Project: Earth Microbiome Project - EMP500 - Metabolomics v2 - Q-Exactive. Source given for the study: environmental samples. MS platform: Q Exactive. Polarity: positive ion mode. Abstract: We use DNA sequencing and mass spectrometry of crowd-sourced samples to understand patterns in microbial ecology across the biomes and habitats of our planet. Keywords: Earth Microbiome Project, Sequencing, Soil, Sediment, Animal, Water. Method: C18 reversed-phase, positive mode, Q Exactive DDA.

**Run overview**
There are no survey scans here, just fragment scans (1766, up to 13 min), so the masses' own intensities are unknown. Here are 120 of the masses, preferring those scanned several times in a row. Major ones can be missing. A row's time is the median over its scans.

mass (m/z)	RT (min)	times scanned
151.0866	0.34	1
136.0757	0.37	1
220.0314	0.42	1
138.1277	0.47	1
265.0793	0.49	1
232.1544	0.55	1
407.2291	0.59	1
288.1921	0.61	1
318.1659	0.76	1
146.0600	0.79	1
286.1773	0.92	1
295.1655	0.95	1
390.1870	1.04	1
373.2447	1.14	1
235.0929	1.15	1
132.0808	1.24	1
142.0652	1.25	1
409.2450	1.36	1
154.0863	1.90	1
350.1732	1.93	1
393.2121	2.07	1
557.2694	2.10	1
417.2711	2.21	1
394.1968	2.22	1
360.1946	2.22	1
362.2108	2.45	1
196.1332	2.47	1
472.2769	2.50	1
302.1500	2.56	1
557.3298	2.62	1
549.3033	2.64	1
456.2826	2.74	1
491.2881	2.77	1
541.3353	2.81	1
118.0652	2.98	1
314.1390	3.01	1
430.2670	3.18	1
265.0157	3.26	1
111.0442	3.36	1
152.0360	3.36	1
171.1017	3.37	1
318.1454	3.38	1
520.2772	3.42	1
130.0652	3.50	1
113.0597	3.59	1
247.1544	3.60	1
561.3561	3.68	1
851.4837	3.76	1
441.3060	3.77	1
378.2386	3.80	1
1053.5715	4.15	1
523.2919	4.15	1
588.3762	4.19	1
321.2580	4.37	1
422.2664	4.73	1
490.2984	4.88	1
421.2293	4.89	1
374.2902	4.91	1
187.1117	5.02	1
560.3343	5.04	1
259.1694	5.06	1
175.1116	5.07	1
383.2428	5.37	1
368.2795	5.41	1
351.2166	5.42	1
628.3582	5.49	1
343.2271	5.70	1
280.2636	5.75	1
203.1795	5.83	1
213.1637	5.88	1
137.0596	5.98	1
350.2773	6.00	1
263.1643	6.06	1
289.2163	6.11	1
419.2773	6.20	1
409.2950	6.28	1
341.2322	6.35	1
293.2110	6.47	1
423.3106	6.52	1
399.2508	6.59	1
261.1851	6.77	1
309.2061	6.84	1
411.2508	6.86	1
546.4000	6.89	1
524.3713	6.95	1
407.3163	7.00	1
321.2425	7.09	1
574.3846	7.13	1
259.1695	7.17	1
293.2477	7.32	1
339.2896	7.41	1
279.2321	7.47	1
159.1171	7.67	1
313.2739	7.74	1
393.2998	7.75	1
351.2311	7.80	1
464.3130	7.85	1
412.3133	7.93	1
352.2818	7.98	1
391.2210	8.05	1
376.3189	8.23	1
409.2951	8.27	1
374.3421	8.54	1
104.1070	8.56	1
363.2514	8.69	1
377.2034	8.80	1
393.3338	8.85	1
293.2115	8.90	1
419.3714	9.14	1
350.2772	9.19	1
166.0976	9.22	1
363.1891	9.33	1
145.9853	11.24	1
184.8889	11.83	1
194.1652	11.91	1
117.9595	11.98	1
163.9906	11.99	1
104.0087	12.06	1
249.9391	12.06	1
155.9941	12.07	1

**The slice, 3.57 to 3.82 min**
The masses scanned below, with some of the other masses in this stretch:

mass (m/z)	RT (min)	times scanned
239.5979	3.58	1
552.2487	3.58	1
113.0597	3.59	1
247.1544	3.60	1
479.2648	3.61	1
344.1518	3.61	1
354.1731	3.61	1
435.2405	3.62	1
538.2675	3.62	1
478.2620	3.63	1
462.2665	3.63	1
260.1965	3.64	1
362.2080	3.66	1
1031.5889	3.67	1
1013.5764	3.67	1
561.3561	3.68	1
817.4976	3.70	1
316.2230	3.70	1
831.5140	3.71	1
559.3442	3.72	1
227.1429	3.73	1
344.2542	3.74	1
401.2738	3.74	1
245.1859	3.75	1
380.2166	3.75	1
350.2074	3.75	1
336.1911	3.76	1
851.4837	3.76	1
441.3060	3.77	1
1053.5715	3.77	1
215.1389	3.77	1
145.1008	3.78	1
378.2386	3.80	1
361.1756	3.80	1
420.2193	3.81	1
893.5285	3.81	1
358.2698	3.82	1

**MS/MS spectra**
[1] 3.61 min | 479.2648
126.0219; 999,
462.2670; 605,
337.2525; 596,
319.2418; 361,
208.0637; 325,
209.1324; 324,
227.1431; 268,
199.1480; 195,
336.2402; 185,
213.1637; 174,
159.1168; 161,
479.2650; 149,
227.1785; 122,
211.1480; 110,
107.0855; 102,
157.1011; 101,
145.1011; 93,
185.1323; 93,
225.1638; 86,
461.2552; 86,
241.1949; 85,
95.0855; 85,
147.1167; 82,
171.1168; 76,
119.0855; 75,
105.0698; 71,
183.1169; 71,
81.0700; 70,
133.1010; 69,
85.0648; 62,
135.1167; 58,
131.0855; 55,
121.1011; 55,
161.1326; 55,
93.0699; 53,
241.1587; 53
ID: Low-mass fragments fit 171.1168 C13H15+, 161.1326 C12H17+, 159.1168 C12H15+, 157.1011 C12H13+, 147.1167 C11H15+, 145.1011 C11H13+, 135.1167 C10H15+, 133.1010 C10H13+, 131.0855 C10H11+, 121.1011 C9H13+, 119.0855 C9H11+, 107.0855 C8H11+, 105.0698 C8H9+, 95.0855 C7H11+, 93.0699 C7H9+, 85.0648 C5H9O+, 81.0700 C6H9+. No formula scored well. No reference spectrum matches.

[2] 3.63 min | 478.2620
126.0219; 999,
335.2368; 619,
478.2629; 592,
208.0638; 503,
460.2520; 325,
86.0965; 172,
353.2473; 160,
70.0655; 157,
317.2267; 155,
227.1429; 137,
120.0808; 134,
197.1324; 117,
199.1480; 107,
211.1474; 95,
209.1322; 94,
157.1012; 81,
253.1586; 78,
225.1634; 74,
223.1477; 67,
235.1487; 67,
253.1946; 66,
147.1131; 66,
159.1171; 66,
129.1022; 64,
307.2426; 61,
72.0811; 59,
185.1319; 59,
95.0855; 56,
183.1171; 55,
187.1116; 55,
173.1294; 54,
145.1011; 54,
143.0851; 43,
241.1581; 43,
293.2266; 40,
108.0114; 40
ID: Composition C26H40NO5S+; not identified further. Confidence 1.00. Likely class: Steroids and steroid derivatives.
Peak assignments: 70.0655 C4H8N+; 72.0811 C4H10N+; 86.0965 C5H12N+; 95.0855 C7H11+; 120.0808 C8H10N+; 126.0219 C2H8NO3S+; 143.0851 C11H11+; 145.1011 C11H13+; 157.1012 C12H13+; 159.1171 C12H15+; 183.1171 C14H15+; 185.1319 C14H17+; 187.1116 C13H15O+; 197.1324 C15H17+; 199.1480 C15H19+; 208.0638 C7H14NO4S+; 209.1322 C16H17+; 211.1474 C16H19+; 223.1477 C17H19+; 225.1634 C17H21+; 227.1429 C16H19O+; 235.1487 C18H19+; 241.1581 C17H21O+; 253.1586 C18H21O+; 253.1946 C19H25+; 307.2426 C23H31+; 317.2267 C24H29+; 335.2368 C24H31O+; 353.2473 C24H33O2+; 460.2520 C26H38NO4S+ (loss of H2O); 478.2629 precursor

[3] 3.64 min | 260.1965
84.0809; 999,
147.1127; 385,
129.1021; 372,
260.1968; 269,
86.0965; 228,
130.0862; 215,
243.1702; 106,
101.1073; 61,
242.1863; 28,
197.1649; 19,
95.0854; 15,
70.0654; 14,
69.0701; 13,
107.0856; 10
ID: [M+H]+, C12H25N3O3, CC(C)CC(NC(=O)C(N)CCCCN)C(=O)O, H-Lys-Leu-OH [level 2] Could also be isoleucyl-lysine (CCC(C)C(N)C(=O)NC(CCCCN)C(=O)O). Compound class: Organic acids and derivatives / Carboxylic acids and derivatives.
Peak assignments: 84.0809 C5H10N+; 86.0965 C5H12N+; 101.1073 C5H13N2+; 129.1021 C6H13N2O+; 130.0862 C6H12NO2+; 147.1127 C6H15N2O2+; 197.1649 C11H21N2O+ (loss of CH5NO2); 242.1863 C12H24N3O2+ (loss of H2O); 243.1702 C12H23N2O3+ (loss of NH3); 260.1968 precursor

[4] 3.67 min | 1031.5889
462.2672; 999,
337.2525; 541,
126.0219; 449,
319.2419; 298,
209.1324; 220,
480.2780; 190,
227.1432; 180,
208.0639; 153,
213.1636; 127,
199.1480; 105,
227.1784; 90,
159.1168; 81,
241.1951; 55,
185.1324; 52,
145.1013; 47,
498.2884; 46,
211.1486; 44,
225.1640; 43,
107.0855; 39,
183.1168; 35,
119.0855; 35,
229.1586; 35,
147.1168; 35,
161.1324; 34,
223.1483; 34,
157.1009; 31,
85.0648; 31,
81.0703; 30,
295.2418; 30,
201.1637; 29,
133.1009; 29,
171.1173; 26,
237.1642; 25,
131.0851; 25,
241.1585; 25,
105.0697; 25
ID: Composition C52H91N2O14S2+; not identified further. Confidence 1.00. Likely class: Steroids and steroid derivatives.
Peak assignments: 126.0219 C2H8NO3S+; 145.1013 C11H13+; 159.1168 C12H15+; 185.1324 C14H17+; 199.1480 C15H19+; 208.0639 C7H14NO4S+; 211.1486 C16H19+; 213.1636 C16H21+; 225.1640 C17H21+; 227.1432 C16H19O+; 241.1951 C18H25+; 462.2672 C26H40NO4S+; 480.2780 C26H42NO5S+; 498.2884 C26H44NO6S+

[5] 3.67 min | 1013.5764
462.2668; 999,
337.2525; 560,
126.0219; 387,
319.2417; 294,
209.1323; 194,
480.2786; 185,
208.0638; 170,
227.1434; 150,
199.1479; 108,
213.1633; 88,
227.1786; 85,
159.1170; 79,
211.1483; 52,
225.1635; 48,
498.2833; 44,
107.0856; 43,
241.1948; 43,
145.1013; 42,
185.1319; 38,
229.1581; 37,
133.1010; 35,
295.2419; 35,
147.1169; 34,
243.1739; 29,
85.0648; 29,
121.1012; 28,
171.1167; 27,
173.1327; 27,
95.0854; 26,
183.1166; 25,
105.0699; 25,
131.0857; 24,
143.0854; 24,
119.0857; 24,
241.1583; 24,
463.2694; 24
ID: Tentative composition C52H89N2O13S2+. Another ion of the same compound would help confirm this. Confidence 0.65.
Peak assignments: 107.0856 C8H11+; 126.0219 C2H8NO3S+; 145.1013 C11H13+; 159.1170 C12H15+; 199.1479 C15H19+; 208.0638 C7H14NO4S+; 211.1483 C16H19+; 213.1633 C16H21+; 225.1635 C17H21+; 227.1434 C16H19O+; 227.1786 C17H23+; 241.1948 C18H25+; 462.2668 C26H40NO4S+; 480.2786 C26H42NO5S+

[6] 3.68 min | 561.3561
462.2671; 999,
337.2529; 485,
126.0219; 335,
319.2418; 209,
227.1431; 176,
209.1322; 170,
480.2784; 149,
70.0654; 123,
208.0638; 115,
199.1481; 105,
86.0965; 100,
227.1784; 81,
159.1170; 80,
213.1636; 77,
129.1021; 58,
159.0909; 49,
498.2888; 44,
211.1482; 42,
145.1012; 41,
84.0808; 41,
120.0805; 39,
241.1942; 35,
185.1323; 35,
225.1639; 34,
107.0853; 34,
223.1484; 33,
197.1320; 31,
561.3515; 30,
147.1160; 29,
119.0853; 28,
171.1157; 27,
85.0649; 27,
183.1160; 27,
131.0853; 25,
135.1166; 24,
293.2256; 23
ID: Ion C28H53N2O7S+, likely [M+NH4]+ of C28H49NO7S; structure open. Confidence 0.73.
Peak assignments: 70.0654 C4H8N+; 84.0808 C5H10N+; 86.0965 C5H12N+; 126.0219 C2H8NO3S+; 129.1021 C6H13N2O+; 145.1012 C11H13+; 159.0909 C10H11N2+; 159.1170 C12H15+; 199.1481 C15H19+; 208.0638 C7H14NO4S+; 211.1482 C16H19+; 213.1636 C16H21+; 227.1431 C16H19O+; 319.2418 C16H35N2O2S+; 337.2529 C16H37N2O3S+; 462.2671 C26H40NO4S+; 480.2784 C26H42NO5S+; 498.2888 C26H44NO6S+; 561.3515 precursor

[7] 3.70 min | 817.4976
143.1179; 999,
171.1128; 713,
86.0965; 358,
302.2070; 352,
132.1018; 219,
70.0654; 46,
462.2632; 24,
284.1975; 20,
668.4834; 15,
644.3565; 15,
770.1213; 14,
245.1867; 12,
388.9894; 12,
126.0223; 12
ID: Low-mass fragments fit 171.1128 C8H15N2O2+, 143.1179 C7H15N2O+, 132.1018 C6H14NO2+, 86.0965 C5H12N+. Commonly read as 86.0965 (leucine or isoleucine immonium), though other structures fit. No formula scored well. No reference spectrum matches.

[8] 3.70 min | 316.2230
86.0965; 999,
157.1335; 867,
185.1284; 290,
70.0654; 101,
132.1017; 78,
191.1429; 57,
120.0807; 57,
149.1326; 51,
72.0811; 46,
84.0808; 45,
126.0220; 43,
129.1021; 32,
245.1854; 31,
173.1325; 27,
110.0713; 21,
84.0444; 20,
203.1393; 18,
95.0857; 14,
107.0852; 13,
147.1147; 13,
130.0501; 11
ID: Ion C15H30N3O4+, likely [M+H]+ of C15H29N3O4; structure open. Confidence 0.98.
Candidates for C15H29N3O4 [M+H]+, with the chance of each: Ala-Ile-Ile, CCC(C)C(NC(=O)C(NC(=O)C(C)N)C(C)CC)C(=O)O, p=0.08; Ala-Ile-Leu, CCC(C)C(NC(=O)C(C)N)C(=O)NC(CC(C)C)C(=O)O, p=0.06; Ala-Leu-Ile, CCC(C)C(NC(=O)C(CC(C)C)NC(=O)C(C)N)C(=O)O, p=0.05; Ala-Leu-Leu, CC(C)CC(NC(=O)C(CC(C)C)NC(=O)C(C)N)C(=O)O, p=0.03; none of these, p=0.78
Peak assignments: 70.0654 C4H8N+; 72.0811 C4H10N+; 84.0808 C5H10N+; 86.0965 C5H12N+; 120.0807 C8H10N+; 132.1017 C6H14NO2+; 149.1326 C11H17+; 157.1335 C8H17N2O+; 185.1284 C9H17N2O2+; 191.1429 C13H19O+

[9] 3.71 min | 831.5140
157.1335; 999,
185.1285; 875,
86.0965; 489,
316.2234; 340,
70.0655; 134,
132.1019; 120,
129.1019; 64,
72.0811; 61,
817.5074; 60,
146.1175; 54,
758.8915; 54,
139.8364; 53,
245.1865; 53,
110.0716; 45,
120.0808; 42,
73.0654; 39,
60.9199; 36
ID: Low-mass fragments fit 157.1335 C8H17N2O+, 146.1175 C7H16NO2+, 132.1019 C6H14NO2+, 129.1019 C6H13N2O+, 86.0965 C5H12N+, 72.0811 C4H10N+, 70.0655 C4H8N+. Commonly read as 86.0965 (leucine or isoleucine immonium), though other structures fit. No formula scored well. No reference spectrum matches.

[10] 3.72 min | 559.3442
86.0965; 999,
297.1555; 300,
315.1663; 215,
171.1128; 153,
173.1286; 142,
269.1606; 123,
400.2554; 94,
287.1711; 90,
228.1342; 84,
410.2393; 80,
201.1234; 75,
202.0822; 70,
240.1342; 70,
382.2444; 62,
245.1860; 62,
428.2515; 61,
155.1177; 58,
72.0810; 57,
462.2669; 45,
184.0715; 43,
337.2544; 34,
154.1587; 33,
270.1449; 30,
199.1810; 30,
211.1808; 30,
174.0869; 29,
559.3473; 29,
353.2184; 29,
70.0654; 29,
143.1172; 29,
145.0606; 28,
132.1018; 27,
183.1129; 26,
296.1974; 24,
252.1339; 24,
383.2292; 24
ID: Ion C25H47N6O8+, likely [M+H]+ of C25H46N6O8; structure open. Confidence 0.99. Likely class: Carboxylic acids and derivatives.
Peak assignments: 72.0810 C4H10N+; 86.0965 C5H12N+; 155.1177 C8H15N2O+; 171.1128 C8H15N2O2+; 173.1286 C8H17N2O2+; 184.0715 C7H10N3O3+; 201.1234 C9H17N2O3+; 202.0822 C7H12N3O4+; 228.1342 C10H18N3O3+; 240.1342 C11H18N3O3+; 245.1860 C12H25N2O3+; 269.1606 C12H21N4O3+; 287.1711 C12H23N4O4+; 297.1555 C13H21N4O4+; 315.1663 C13H23N4O5+; 400.2554 C18H34N5O5+; 410.2393 C19H32N5O5+; 559.3473 precursor

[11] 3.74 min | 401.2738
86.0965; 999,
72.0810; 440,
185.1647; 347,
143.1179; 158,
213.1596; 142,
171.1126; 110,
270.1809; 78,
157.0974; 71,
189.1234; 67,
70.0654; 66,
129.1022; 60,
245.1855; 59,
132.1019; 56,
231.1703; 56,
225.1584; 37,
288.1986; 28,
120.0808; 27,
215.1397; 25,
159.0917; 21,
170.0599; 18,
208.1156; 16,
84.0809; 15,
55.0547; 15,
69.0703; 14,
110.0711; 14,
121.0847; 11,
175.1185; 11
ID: Ion C19H37N4O5+, likely [M+H]+ of C19H36N4O5; structure open. Confidence 0.99. Likely class: Polypeptides.
Peak assignments: 70.0654 C4H8N+; 72.0810 C4H10N+; 86.0965 C5H12N+; 129.1022 C6H13N2O+; 132.1019 C6H14NO2+; 143.1179 C7H15N2O+; 157.0974 C7H13N2O2+; 171.1126 C8H15N2O2+; 185.1647 C10H21N2O+; 189.1234 C8H17N2O3+; 213.1596 C11H21N2O2+; 231.1703 C11H23N2O3+; 245.1855 C12H25N2O3+; 270.1809 C13H24N3O3+

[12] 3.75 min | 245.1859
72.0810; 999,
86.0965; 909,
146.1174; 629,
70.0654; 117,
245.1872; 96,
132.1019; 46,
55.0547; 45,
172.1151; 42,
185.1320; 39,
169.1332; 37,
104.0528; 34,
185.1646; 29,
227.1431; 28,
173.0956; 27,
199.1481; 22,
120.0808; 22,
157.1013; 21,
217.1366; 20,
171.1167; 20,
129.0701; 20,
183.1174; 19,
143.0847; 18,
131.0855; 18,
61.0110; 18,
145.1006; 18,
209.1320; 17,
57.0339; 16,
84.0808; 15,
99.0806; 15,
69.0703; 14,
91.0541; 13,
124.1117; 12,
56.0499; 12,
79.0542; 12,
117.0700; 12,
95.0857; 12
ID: Ion C12H25N2O3+, likely [M+H]+ of C12H24N2O3; structure open. Confidence 0.98. Likely class: Carboxylic acids and derivatives.
Peak assignments: 55.0547 C4H7+; 70.0654 C4H8N+; 72.0810 C4H10N+; 86.0965 C5H12N+; 132.1019 C6H14NO2+; 146.1174 C7H16NO2+ (loss of C5H9NO); 245.1872 precursor

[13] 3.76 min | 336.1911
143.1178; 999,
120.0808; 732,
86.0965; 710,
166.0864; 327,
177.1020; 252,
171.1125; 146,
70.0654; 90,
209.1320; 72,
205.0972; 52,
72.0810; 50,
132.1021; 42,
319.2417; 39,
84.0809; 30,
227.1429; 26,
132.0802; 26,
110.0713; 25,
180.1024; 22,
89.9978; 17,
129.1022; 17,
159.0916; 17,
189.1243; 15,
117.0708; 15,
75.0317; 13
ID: Tentatively Gly-Leu-Phe, CC(C)CC(NC(=O)CN)C(=O)NC(Cc1ccccc1)C(=O)O or a related isomer (C17H25N3O4, [M+H]+). Confidence 0.52.
Candidates for C17H25N3O4 [M+H]+, with the chance of each: Gly-Leu-Phe, CC(C)CC(NC(=O)CN)C(=O)NC(Cc1ccccc1)C(=O)O, p=0.15; Gly-Phe-Leu, CC(C)CC(NC(=O)C(Cc1ccccc1)NC(=O)CN)C(=O)O, p=0.05; Gly-Phe-Ile, CCC(C)C(NC(=O)C(Cc1ccccc1)NC(=O)CN)C(=O)O, p=0.05; Gly-Ile-Phe, CCC(C)C(NC(=O)CN)C(=O)NC(Cc1ccccc1)C(=O)O, p=0.05; none of these, p=0.70
Peak assignments: 70.0654 C4H8N+; 72.0810 C4H10N+; 86.0965 C5H12N+; 120.0808 C8H10N+; 132.1021 C6H14NO2+; 143.1178 C7H15N2O+; 166.0864 C9H12NO2+; 171.1125 C8H15N2O2+; 177.1020 C10H13N2O+; 205.0972 C11H13N2O2+; 209.1320 C16H17+

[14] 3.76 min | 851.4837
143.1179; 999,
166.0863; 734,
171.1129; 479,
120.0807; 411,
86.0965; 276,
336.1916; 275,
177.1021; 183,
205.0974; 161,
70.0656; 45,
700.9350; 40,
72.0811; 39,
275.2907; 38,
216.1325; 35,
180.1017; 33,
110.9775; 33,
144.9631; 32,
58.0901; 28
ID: Low-mass fragments fit 171.1129 C8H15N2O2+, 143.1179 C7H15N2O+, 120.0807 C8H10N+, 86.0965 C5H12N+. Commonly read as 120.0807 (phenylalanine immonium), 86.0965 (leucine or isoleucine immonium), though other structures fit. No formula scored well. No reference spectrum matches.

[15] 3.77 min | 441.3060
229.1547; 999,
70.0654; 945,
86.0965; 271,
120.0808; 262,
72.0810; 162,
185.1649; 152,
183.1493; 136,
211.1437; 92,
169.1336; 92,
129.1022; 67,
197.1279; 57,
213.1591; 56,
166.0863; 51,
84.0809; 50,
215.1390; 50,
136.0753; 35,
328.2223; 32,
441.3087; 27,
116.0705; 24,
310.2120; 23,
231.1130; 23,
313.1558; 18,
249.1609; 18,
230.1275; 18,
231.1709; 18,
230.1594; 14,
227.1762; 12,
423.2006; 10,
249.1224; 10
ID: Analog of diprotin A (CCC(C)C(N)C(=O)N1CCCC1C(=O)NC(C(=O)O)C(C)CC); mass difference +99.0684, +C5H9NO. (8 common, 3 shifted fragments) Likely C22H40N4O5, observed as [M+H]+. Suggests a valine-size residue added. The scaffold is a hypothesis.
Peak assignments: 70.0654 C4H8N+; 72.0810 C4H10N+; 84.0809 C5H10N+; 86.0965 C5H12N+; 116.0705 C5H10NO2+; 129.1022 C6H13N2O+; 169.1336 C9H17N2O+; 183.1493 C10H19N2O+; 185.1649 C10H21N2O+; 197.1279 C10H17N2O2+; 211.1437 C11H19N2O2+; 215.1390 C10H19N2O3+; 229.1547 C11H21N2O3+; 231.1709 C11H23N2O3+; 310.2120 C16H28N3O3+; 328.2223 C16H30N3O4+; 441.3087 precursor

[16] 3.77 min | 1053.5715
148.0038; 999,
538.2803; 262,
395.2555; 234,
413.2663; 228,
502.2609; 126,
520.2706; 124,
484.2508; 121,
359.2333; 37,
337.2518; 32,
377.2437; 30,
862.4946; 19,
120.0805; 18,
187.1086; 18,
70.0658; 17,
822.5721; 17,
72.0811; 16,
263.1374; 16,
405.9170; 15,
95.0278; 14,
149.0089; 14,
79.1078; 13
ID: Composition C52H90N2NaO14S2+; not identified further. Confidence 1.00. Likely class: Steroids and steroid derivatives.

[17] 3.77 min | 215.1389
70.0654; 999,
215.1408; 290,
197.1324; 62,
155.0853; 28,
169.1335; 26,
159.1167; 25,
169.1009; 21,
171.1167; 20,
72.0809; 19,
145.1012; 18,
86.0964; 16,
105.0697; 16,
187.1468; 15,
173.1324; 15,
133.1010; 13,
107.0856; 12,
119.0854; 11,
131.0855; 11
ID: Tentatively H-Pro-Val-OH, CC(C)C(NC(=O)C1CCCN1)C(=O)O or a related isomer (C10H18N2O3, [M+H]+). Confidence 0.53. Likely class: Carboxylic acids and derivatives.
Candidates for C10H18N2O3 [M+H]+, with the chance of each: H-Pro-Val-OH, CC(C)C(NC(=O)C1CCCN1)C(=O)O, p=0.38; none of these, p=0.62
Peak assignments: 70.0654 C4H8N+; 215.1408 precursor

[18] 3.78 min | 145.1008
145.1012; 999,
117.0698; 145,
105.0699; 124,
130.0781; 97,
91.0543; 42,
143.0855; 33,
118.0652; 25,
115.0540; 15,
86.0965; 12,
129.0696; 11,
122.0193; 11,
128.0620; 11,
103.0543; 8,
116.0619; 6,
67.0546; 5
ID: Composition C11H13+; not identified further. May be an in-source fragment. Confidence 1.00.
Peak assignments: 91.0543 C7H7+ (loss of C4H6); 103.0543 C8H7+ (loss of C3H6); 105.0699 C8H9+ (loss of C3H4); 115.0540 C9H7+ (loss of C2H6); 117.0698 C9H9+ (loss of C2H4); 129.0696 C10H9+ (loss of CH4); 130.0781 C10H10+•; 145.1012 precursor

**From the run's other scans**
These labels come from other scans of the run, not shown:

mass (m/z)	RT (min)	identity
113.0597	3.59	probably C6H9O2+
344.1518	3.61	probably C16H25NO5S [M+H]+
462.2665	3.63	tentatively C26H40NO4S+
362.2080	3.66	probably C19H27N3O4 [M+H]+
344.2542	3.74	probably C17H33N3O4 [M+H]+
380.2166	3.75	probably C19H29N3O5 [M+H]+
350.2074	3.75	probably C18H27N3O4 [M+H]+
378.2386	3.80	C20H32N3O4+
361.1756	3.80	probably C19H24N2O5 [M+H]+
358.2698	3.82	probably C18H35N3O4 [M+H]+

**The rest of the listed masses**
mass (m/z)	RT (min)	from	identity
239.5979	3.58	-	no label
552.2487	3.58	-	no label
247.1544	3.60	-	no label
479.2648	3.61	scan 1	no label
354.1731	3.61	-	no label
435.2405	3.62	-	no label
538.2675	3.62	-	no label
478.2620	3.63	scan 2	C26H40NO5S+
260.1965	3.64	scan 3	putatively H-Lys-Leu-OH or an isomer, C12H25N3O3 [M+H]+
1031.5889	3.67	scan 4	C52H91N2O14S2+
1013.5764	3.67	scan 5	tentatively C52H89N2O13S2+
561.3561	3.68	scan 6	probably C28H49NO7S [M+NH4]+
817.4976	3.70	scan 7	no label
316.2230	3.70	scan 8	probably C15H29N3O4 [M+H]+
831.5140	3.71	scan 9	no label
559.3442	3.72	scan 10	probably C25H46N6O8 [M+H]+
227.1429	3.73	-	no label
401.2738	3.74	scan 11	probably C19H36N4O5 [M+H]+
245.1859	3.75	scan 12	probably C12H24N2O3 [M+H]+
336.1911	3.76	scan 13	tentatively Gly-Leu-Phe or an isomer, C17H25N3O4 [M+H]+
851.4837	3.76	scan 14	no label
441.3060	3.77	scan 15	probably C22H40N4O5 [M+H]+
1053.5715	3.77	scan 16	C52H90N2NaO14S2+
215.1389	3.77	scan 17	tentatively H-Pro-Val-OH or an isomer, C10H18N2O3 [M+H]+
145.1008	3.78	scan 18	C11H13+
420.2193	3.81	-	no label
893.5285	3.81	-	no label